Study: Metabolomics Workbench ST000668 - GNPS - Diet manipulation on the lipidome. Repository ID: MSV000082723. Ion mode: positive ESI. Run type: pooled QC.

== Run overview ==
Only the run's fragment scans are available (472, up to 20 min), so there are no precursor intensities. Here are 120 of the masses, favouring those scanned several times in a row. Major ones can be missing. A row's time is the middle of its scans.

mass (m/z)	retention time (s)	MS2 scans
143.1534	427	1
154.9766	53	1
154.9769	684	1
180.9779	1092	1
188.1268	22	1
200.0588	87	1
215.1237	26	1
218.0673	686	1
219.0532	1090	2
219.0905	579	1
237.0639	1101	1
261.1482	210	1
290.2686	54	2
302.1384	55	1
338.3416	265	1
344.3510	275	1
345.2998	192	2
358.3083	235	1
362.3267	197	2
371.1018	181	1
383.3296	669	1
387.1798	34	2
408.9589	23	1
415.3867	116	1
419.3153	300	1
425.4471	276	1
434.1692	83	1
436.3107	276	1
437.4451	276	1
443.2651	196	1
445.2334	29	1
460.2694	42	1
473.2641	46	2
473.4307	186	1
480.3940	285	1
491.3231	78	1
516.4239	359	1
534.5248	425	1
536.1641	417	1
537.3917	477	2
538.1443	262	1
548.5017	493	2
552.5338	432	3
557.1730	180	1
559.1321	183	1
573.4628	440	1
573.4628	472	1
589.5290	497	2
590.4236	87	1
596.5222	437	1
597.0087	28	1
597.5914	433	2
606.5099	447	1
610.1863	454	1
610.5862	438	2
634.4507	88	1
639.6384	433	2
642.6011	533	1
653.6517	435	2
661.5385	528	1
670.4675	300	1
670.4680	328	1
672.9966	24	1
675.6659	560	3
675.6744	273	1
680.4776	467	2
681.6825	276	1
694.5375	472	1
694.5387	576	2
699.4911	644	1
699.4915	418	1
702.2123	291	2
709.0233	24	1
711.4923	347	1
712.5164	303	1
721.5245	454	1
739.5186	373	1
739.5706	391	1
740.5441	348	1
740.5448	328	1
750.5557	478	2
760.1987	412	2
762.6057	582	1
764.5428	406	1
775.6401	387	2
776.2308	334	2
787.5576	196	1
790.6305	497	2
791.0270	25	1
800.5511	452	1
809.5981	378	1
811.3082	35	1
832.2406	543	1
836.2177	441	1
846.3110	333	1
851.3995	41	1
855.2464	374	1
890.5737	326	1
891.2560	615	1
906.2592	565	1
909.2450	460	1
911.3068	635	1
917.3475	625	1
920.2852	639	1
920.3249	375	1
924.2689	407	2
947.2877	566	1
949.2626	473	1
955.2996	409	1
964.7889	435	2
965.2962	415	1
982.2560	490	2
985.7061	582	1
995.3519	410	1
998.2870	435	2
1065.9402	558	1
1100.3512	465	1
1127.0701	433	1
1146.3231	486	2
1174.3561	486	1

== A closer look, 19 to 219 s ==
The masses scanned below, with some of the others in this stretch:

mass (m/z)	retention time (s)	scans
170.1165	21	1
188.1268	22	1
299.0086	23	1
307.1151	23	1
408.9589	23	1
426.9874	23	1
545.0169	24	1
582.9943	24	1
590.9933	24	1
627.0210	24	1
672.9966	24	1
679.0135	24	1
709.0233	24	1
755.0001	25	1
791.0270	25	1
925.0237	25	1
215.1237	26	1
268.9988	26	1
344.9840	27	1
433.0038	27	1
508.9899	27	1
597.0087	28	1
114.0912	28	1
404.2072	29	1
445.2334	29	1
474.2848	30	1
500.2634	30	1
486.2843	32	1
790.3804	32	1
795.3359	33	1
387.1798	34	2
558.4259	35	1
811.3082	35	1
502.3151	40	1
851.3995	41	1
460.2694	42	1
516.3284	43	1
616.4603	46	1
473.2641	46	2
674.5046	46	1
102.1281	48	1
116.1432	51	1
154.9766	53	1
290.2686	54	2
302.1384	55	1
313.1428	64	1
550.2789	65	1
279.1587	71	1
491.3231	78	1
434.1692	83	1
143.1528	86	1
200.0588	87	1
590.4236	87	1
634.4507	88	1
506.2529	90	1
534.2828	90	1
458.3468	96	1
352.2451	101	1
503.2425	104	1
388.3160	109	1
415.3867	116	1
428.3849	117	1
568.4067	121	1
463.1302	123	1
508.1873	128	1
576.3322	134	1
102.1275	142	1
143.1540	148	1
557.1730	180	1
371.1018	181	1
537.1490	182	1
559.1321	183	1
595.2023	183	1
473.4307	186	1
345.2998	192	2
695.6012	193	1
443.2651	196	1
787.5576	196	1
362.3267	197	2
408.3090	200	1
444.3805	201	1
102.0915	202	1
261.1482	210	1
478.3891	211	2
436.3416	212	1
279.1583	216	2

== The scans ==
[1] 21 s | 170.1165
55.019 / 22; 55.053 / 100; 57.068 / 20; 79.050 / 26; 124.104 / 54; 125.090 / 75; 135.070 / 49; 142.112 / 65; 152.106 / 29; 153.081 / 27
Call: Neutral losses: H2O to 152.106. Small ions: 55.053 C4H7+, 55.019 C3H3O+.

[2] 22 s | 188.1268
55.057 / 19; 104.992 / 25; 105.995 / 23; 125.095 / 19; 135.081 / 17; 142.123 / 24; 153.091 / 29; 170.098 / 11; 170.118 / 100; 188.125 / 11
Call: Ion formula probably C9H18NO3+. The call may need more than this one scan.
Ranked candidates for C9H17NO3 [M+H]+: 8-amino-7-oxononanoic acid, CC(N)C(=O)CCCCCC(=O)O (20%); something else (80%)
Peaks: 135.081: C9H11O+; 142.123: C8H16NO+; 153.091: C9H13O2+; 170.118: C9H16NO2+

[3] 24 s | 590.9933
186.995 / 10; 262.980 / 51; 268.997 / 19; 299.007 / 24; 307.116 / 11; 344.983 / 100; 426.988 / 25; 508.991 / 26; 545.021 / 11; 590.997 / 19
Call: Likely inorganic or metal-containing ion.

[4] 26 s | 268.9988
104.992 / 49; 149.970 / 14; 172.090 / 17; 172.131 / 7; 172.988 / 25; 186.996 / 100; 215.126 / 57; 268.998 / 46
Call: Likely salt cluster ion: C6H9O6Na4+.

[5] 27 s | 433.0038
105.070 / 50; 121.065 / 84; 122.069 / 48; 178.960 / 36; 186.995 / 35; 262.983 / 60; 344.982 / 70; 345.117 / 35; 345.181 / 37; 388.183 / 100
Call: Likely salt cluster ion: C10H15O10Na6+. A better scan would help confirm this.

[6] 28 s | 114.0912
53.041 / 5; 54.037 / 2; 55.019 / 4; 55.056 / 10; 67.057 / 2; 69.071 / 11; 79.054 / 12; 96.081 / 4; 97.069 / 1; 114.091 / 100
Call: Ion formula probably C6H12NO+. The call may need more than this one scan.

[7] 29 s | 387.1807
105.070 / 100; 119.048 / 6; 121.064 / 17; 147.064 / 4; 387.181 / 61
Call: [M+H]+ of C22H26O6; best candidate, uncertain: Cc1ccc(C2OC3COC(c4ccc(C)cc4)OC3C(C(O)CO)O2)cc1.
Ranked candidates for C22H26O6 [M+H]+: Cc1ccc(C2OC3COC(c4ccc(C)cc4)OC3C(C(O)CO)O2)cc1 (62%); Cc1ccc(COC2OC3COC(c4ccc(C)cc4)OC3C(O)C2O)cc1 (5%); something else (33%)
Peaks: 105.070: C8H9+; 121.064: C8H9O+; 387.181: C22H27O6+ (precursor)

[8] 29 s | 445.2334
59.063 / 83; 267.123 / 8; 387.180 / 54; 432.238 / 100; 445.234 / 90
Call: The ion is C24H33N2O6+. Another ion of the same compound would help confirm this. Much of the strong signal is not assigned to this ion.

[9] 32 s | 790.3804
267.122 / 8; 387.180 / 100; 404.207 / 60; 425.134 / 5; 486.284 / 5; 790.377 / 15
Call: Appears at about the same time as scan 7, and the two masses fit one molecule, C22H26O6, as [M+H]+ there and [2M+NH4]+ here. [2M+NH4]+ of C22H26O6; best candidate, uncertain: Cc1ccc(C2OC3COC(c4ccc(C)cc4)OC3C(C(O)CO)O2)cc1. Another ion of the same compound would help confirm this.
Peaks: 267.122: C14H19O5+; 387.180: C22H27O6+; 404.207: C22H30NO6+; 486.284: C28H40NO6+; 790.377: C44H56NO12+ (precursor)

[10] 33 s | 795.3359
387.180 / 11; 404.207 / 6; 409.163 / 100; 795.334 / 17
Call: Elutes with scan 7, and together they fit one molecule, C22H26O6, as [M+H]+ there and [2M+Na]+ here. [2M+Na]+ of C22H26O6; best candidate, uncertain: Cc1ccc(C2OC3COC(c4ccc(C)cc4)OC3C(C(O)CO)O2)cc1. Another ion of the same compound would help confirm this.

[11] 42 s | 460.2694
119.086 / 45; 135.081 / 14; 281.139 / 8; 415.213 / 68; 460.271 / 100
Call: Ion formula probably C26H38NO6+.
Peaks: 119.086: C9H11+; 135.081: C9H11O+; 281.139: C15H21O5+; 415.213: C24H31O6+; 460.271: C26H38NO6+ (precursor)

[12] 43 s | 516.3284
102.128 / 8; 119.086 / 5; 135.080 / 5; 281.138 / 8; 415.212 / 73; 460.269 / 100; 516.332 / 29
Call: Candidate ion formulas, none certain: C30H46NO6+ 0.11. Small ions: 102.128 C6H16N+.

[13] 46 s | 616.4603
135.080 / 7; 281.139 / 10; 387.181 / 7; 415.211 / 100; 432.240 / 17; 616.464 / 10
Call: Ion formula probably C30H66NO11+. A better scan would help confirm this. Much of the strong signal is not assigned to this ion.

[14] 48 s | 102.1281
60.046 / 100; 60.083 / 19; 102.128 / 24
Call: Ion formula probably C6H16N+. Much of the strong signal is not assigned to this ion.

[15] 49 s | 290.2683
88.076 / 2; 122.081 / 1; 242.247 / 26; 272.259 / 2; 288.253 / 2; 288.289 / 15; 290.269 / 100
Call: The ion is C16H36NO3+.
Peaks: 88.076: C4H10NO+; 122.081: C4H12NO3+; 242.247: C15H32NO+; 272.259: C16H34NO2+; 290.269: C16H36NO3+ (precursor)

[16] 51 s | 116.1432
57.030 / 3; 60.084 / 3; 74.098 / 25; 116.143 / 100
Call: The ion is C7H18N+.

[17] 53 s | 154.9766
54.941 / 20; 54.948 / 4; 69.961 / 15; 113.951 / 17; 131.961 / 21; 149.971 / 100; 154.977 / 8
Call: Likely inorganic or metal-containing ion.

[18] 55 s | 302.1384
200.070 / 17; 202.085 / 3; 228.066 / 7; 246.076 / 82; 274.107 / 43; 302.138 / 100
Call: Ion C17H20NO4+, likely [M+H]+ of C17H19NO4; structure open.
Peaks: 200.070: C12H10NO2+; 202.085: C12H12NO2+; 228.066: C13H10NO3+; 246.076: C13H12NO4+; 274.107: C15H16NO4+; 302.138: C17H20NO4+ (precursor)

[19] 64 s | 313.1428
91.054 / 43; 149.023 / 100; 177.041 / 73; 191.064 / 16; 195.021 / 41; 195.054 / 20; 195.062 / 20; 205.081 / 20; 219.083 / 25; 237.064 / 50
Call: [M+H]+ of C19H20O4; a weak lead is Benzyl butyl phthalate, CCCCOC(=O)c1ccccc1C(=O)OCc1ccccc1 or something close to it. Much of the strong signal is not assigned to this ion.

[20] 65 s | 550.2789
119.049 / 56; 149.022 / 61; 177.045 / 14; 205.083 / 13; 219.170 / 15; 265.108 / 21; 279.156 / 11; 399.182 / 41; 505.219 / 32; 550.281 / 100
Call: Ion formula probably C31H37N5NaO3+.
Peaks: 119.049: C8H7O+; 205.083: C10H14NaO3+; 219.170: C10H23N2O3+; 279.156: C15H20N4Na+; 505.219: C29H30N4NaO3+; 550.281: C31H37N5NaO3+ (precursor)

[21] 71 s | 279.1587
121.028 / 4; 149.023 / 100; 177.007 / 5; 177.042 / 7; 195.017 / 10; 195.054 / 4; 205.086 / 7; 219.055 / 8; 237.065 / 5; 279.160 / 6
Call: Ion C16H23O4+, likely [M+H]+ of C16H22O4; structure open.
Ranked candidates for C16H22O4 [M+H]+: Diisobutyl phthalate, CC(C)COC(=O)c1ccccc1C(=O)OCC(C)C (13%); 2-O-pentan-2-yl 1-O-propyl benzene-1,2-dicarboxylate, CCCOC(=O)c1ccccc1C(=O)OC(C)CCC (8%); Dibutyl phthalate, CCCCOC(=O)c1ccccc1C(=O)OCCCC (8%); Octyl hydrogen phthalate, CCCCCCCCOC(=O)c1ccccc1C(=O)O (5%); something else (66%)
Peaks: 121.028: C7H5O2+; 149.023: C8H5O3+; 205.086: C12H13O3+; 279.160: C16H23O4+ (precursor)

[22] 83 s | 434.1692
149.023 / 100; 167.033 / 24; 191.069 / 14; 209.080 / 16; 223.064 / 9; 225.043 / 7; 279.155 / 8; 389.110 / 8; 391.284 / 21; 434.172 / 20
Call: Likely siloxane background ion. A better scan would help confirm this.

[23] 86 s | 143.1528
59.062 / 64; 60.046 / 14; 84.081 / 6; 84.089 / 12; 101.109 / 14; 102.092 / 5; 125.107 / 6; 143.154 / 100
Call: Small ions: 84.081 C5H10N+.

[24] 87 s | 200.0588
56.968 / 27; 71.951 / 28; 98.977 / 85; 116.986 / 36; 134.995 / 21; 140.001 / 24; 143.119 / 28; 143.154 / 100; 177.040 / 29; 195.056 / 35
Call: Likely calcium adduct ion: CaC7H14NO3+.

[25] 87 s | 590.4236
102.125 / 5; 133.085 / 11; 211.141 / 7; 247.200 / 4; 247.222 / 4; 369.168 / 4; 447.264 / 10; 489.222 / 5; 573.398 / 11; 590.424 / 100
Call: Ion formula probably C31H60NO9+. A better scan would help confirm this.

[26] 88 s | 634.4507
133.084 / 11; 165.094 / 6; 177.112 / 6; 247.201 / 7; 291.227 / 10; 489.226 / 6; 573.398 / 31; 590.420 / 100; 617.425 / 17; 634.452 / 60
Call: Ion formula probably C33H64NO10+. A better scan would help confirm this.

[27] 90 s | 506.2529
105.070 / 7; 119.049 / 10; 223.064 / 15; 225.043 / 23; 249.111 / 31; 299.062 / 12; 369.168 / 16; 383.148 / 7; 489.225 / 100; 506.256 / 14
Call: Ion formula probably C30H36NO6+.
Peaks: 105.070: C8H9+; 119.049: C8H7O+; 223.064: C14H9NO2+•; 225.043: C13H7NO3+•; 249.111: C14H17O4+; 369.168: C22H25O5+; 383.148: C22H23O6+; 489.225: C30H33O6+; 506.256: C30H36NO6+ (precursor)

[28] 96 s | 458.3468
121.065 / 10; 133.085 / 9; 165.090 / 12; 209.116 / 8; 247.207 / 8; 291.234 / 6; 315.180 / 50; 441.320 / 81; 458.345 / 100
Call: Ion C25H48NO6+, likely [M+NH4]+ of C25H44O6; structure open. Likely class: Benzene and substituted derivatives.
Ranked candidates for C25H44O6 [M+NH4]+: CCCCCCC(C)(C)c1ccc(OCCOCCOCCOCCOCCO)cc1 (50%); CCCCCCCCCc1ccc(OCCOCCOCCOCCOCCO)cc1 (6%); CCC(C)CCC(CC)c1ccc(OCCOCCOCCOCCOCCO)cc1 (4%); CCCCCC(C)(CC)c1ccc(OCCOCCOCCOCCOCCO)cc1 (4%); something else (36%)
Peaks: 121.065: C8H9O+; 165.090: C10H13O2+; 209.116: C12H17O3+; 247.207: C17H27O+; 315.180: C16H27O6+; 441.320: C25H45O6+; 458.345: C25H48NO6+ (precursor)

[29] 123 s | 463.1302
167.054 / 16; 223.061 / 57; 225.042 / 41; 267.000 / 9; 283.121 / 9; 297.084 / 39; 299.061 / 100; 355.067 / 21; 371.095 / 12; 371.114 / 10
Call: Likely siloxane background ion.

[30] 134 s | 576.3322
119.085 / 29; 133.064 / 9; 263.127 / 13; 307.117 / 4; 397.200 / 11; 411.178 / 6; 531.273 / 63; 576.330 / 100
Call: Candidate ion formulas, none certain: C35H46NO6+ 0.29; C28H51NO9P+ 0.16. Neutral losses: C2H7N to 531.273. Small ions: 119.085 C9H11+.

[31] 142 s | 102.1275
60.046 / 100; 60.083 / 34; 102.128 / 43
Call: Ion formula probably C6H16N+. Much of the strong signal is not assigned to this ion.

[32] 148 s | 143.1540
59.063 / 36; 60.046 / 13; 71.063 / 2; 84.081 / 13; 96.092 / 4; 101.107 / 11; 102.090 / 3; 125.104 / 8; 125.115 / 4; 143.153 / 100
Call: Ion C8H19N2+, likely [M+H]+ of C8H18N2; structure open.

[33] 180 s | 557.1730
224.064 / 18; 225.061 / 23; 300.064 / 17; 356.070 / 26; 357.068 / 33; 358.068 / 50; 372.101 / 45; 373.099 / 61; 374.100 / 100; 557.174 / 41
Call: Candidate ion formulas, none certain: C23H33N4O8S2+ 0.24.

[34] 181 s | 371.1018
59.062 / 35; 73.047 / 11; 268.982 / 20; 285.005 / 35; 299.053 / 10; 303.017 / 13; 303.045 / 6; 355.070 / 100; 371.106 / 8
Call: Likely siloxane background ion.

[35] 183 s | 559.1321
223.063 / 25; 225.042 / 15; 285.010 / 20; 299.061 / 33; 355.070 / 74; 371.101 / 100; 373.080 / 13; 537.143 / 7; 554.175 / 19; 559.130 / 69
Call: Likely siloxane background ion.

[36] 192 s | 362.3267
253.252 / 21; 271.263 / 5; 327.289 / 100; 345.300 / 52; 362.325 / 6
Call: Probably MG 17:0, C20H40O4, as [M+NH4]+.
Peaks: 253.252: C17H33O+; 271.263: C17H35O2+; 327.289: C20H39O3+; 345.300: C20H41O4+; 362.325: C20H44NO4+ (precursor)

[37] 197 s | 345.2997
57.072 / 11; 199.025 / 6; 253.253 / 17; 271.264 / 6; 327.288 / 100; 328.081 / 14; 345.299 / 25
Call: Tentatively the lipid MG 17:0 (C20H40O4, [M+H]+). A better scan would help confirm this.
Peaks: 253.253: C17H33O+; 271.264: C17H35O2+; 327.288: C20H39O3+; 345.299: C20H41O4+ (precursor)

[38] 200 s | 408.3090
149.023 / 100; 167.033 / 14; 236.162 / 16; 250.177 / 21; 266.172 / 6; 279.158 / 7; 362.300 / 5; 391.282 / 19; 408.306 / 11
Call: Ion C24H42NO4+, likely [M+NH4]+ of C24H38O4; structure open. Likely class: Benzene and substituted derivatives.
Peaks: 149.023: C8H5O3+; 167.033: C8H7O4+; 279.158: C16H23O4+; 391.282: C24H39O4+

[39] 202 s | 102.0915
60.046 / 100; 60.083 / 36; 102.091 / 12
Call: Ion formula probably C5H12NO+. Much of the strong signal is not assigned to this ion.

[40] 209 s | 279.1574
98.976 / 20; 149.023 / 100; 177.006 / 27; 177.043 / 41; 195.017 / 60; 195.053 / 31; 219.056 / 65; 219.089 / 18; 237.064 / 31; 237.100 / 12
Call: Ion C16H23O4+, likely [M+H]+ of C16H22O4; structure open. Much of the strong signal is not assigned to this ion.

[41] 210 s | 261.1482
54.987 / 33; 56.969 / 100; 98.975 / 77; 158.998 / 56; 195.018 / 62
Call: Ion formula probably C16H21O3+. Another ion of the same compound would help confirm this.

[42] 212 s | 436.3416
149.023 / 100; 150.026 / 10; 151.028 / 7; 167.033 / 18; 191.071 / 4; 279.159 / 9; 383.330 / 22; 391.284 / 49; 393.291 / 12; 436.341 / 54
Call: Ion formula probably C26H46NO4+.
Peaks: 149.023: C8H5O3+; 167.033: C8H7O4+; 191.071: C11H11O3+; 279.159: C16H23O4+; 391.284: C24H39O4+; 436.341: C26H46NO4+ (precursor)

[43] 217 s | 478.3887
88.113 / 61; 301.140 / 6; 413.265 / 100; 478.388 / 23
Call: Ion formula probably C29H52NO4+. A better scan would help confirm this. Much of the strong signal is not assigned to this ion.

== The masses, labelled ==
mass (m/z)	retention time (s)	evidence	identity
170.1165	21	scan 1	unknown
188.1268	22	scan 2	tentatively C9H18NO3+
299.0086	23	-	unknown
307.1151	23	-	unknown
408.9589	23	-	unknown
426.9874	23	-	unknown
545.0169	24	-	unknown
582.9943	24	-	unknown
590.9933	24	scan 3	probably an inorganic or metal-containing ion
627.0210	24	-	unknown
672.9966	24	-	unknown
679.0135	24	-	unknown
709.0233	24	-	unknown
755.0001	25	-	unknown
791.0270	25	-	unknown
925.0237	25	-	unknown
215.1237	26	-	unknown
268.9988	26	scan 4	probably a salt cluster ion
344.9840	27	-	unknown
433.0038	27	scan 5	probably a salt cluster ion
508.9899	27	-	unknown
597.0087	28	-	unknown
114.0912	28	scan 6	tentatively C6H12NO+
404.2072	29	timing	probably [M+NH4]+ of the molecule that gives 387.1798 (C22H26O6)
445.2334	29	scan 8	probably C24H33N2O6+ (the spectrum may be mixed)
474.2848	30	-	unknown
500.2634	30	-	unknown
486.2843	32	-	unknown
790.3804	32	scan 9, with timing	probably [2M+NH4]+ of the molecule that gives 387.1798 (C22H26O6)
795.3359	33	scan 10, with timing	probably [2M+Na]+ of the molecule that gives 387.1798 (C22H26O6)
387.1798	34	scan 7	tentatively Cc1ccc(C2OC3COC(c4ccc(C)cc4)OC3C(C(O)CO)O2)cc1, C22H26O6 [M+H]+
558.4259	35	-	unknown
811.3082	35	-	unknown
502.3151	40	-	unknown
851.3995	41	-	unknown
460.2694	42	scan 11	tentatively C26H38NO6+
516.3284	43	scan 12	unknown
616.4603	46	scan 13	tentatively C30H66NO11+ (the spectrum may be mixed)
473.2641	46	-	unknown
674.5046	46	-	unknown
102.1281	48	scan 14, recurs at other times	tentatively C6H16N+ (the spectrum may be mixed) (perhaps background, or a peak's tail)
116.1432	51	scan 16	probably C7H18N+
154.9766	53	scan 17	probably an inorganic or metal-containing ion
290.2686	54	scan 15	C16H36NO3+
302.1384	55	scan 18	probably C17H19NO4 [M+H]+
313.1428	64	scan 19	tentatively Benzyl butyl phthalate or an isomer, C19H20O4 [M+H]+ (the spectrum may be mixed), usually a lab contaminant
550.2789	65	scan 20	tentatively C31H37N5NaO3+
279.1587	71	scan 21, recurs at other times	probably C16H22O4 [M+H]+ (perhaps background, or a peak's tail)
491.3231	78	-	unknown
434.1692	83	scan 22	probably a siloxane background ion
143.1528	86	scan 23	unknown
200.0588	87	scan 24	probably a calcium adduct ion
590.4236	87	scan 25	tentatively C31H60NO9+
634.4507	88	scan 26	tentatively C33H64NO10+
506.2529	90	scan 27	tentatively C30H36NO6+
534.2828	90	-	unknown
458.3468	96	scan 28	probably C25H44O6 [M+NH4]+
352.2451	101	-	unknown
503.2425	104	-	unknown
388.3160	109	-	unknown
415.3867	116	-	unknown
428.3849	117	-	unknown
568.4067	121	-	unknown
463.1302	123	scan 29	probably a siloxane background ion
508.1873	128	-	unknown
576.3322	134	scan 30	unknown
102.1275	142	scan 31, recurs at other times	tentatively C6H16N+ (the spectrum may be mixed) (perhaps background, or a peak's tail)
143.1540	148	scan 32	probably C8H18N2 [M+H]+
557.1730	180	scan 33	unknown
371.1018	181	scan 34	probably a siloxane background ion
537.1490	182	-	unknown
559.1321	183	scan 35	probably a siloxane background ion
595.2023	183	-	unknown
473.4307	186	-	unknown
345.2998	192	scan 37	tentatively MG 17:0, C20H40O4 [M+H]+
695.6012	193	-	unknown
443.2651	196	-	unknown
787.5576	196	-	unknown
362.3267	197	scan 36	likely MG 17:0, C20H40O4 [M+NH4]+
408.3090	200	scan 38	probably C24H38O4 [M+NH4]+
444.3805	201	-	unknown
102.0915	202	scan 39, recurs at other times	tentatively C5H12NO+ (the spectrum may be mixed) (perhaps background, or a peak's tail)
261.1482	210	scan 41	tentatively C16H21O3+
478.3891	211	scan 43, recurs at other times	tentatively C29H52NO4+ (the spectrum may be mixed) (perhaps background, or a peak's tail)
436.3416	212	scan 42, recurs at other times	tentatively C26H46NO4+ (perhaps background, or a peak's tail)
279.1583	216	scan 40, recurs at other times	probably C16H22O4 [M+H]+ (the spectrum may be mixed) (perhaps background, or a peak's tail)

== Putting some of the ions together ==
- At 34 s, 4 masses probably come from one molecule, tentatively Cc1ccc(C2OC3COC(c4ccc(C)cc4)OC3C(C(O)CO)O2)cc1 (C22H26O6): 387.1798 [M+H]+, 404.2072 [M+NH4]+, 795.3359 [2M+Na]+ and 790.3804 [2M+NH4]+.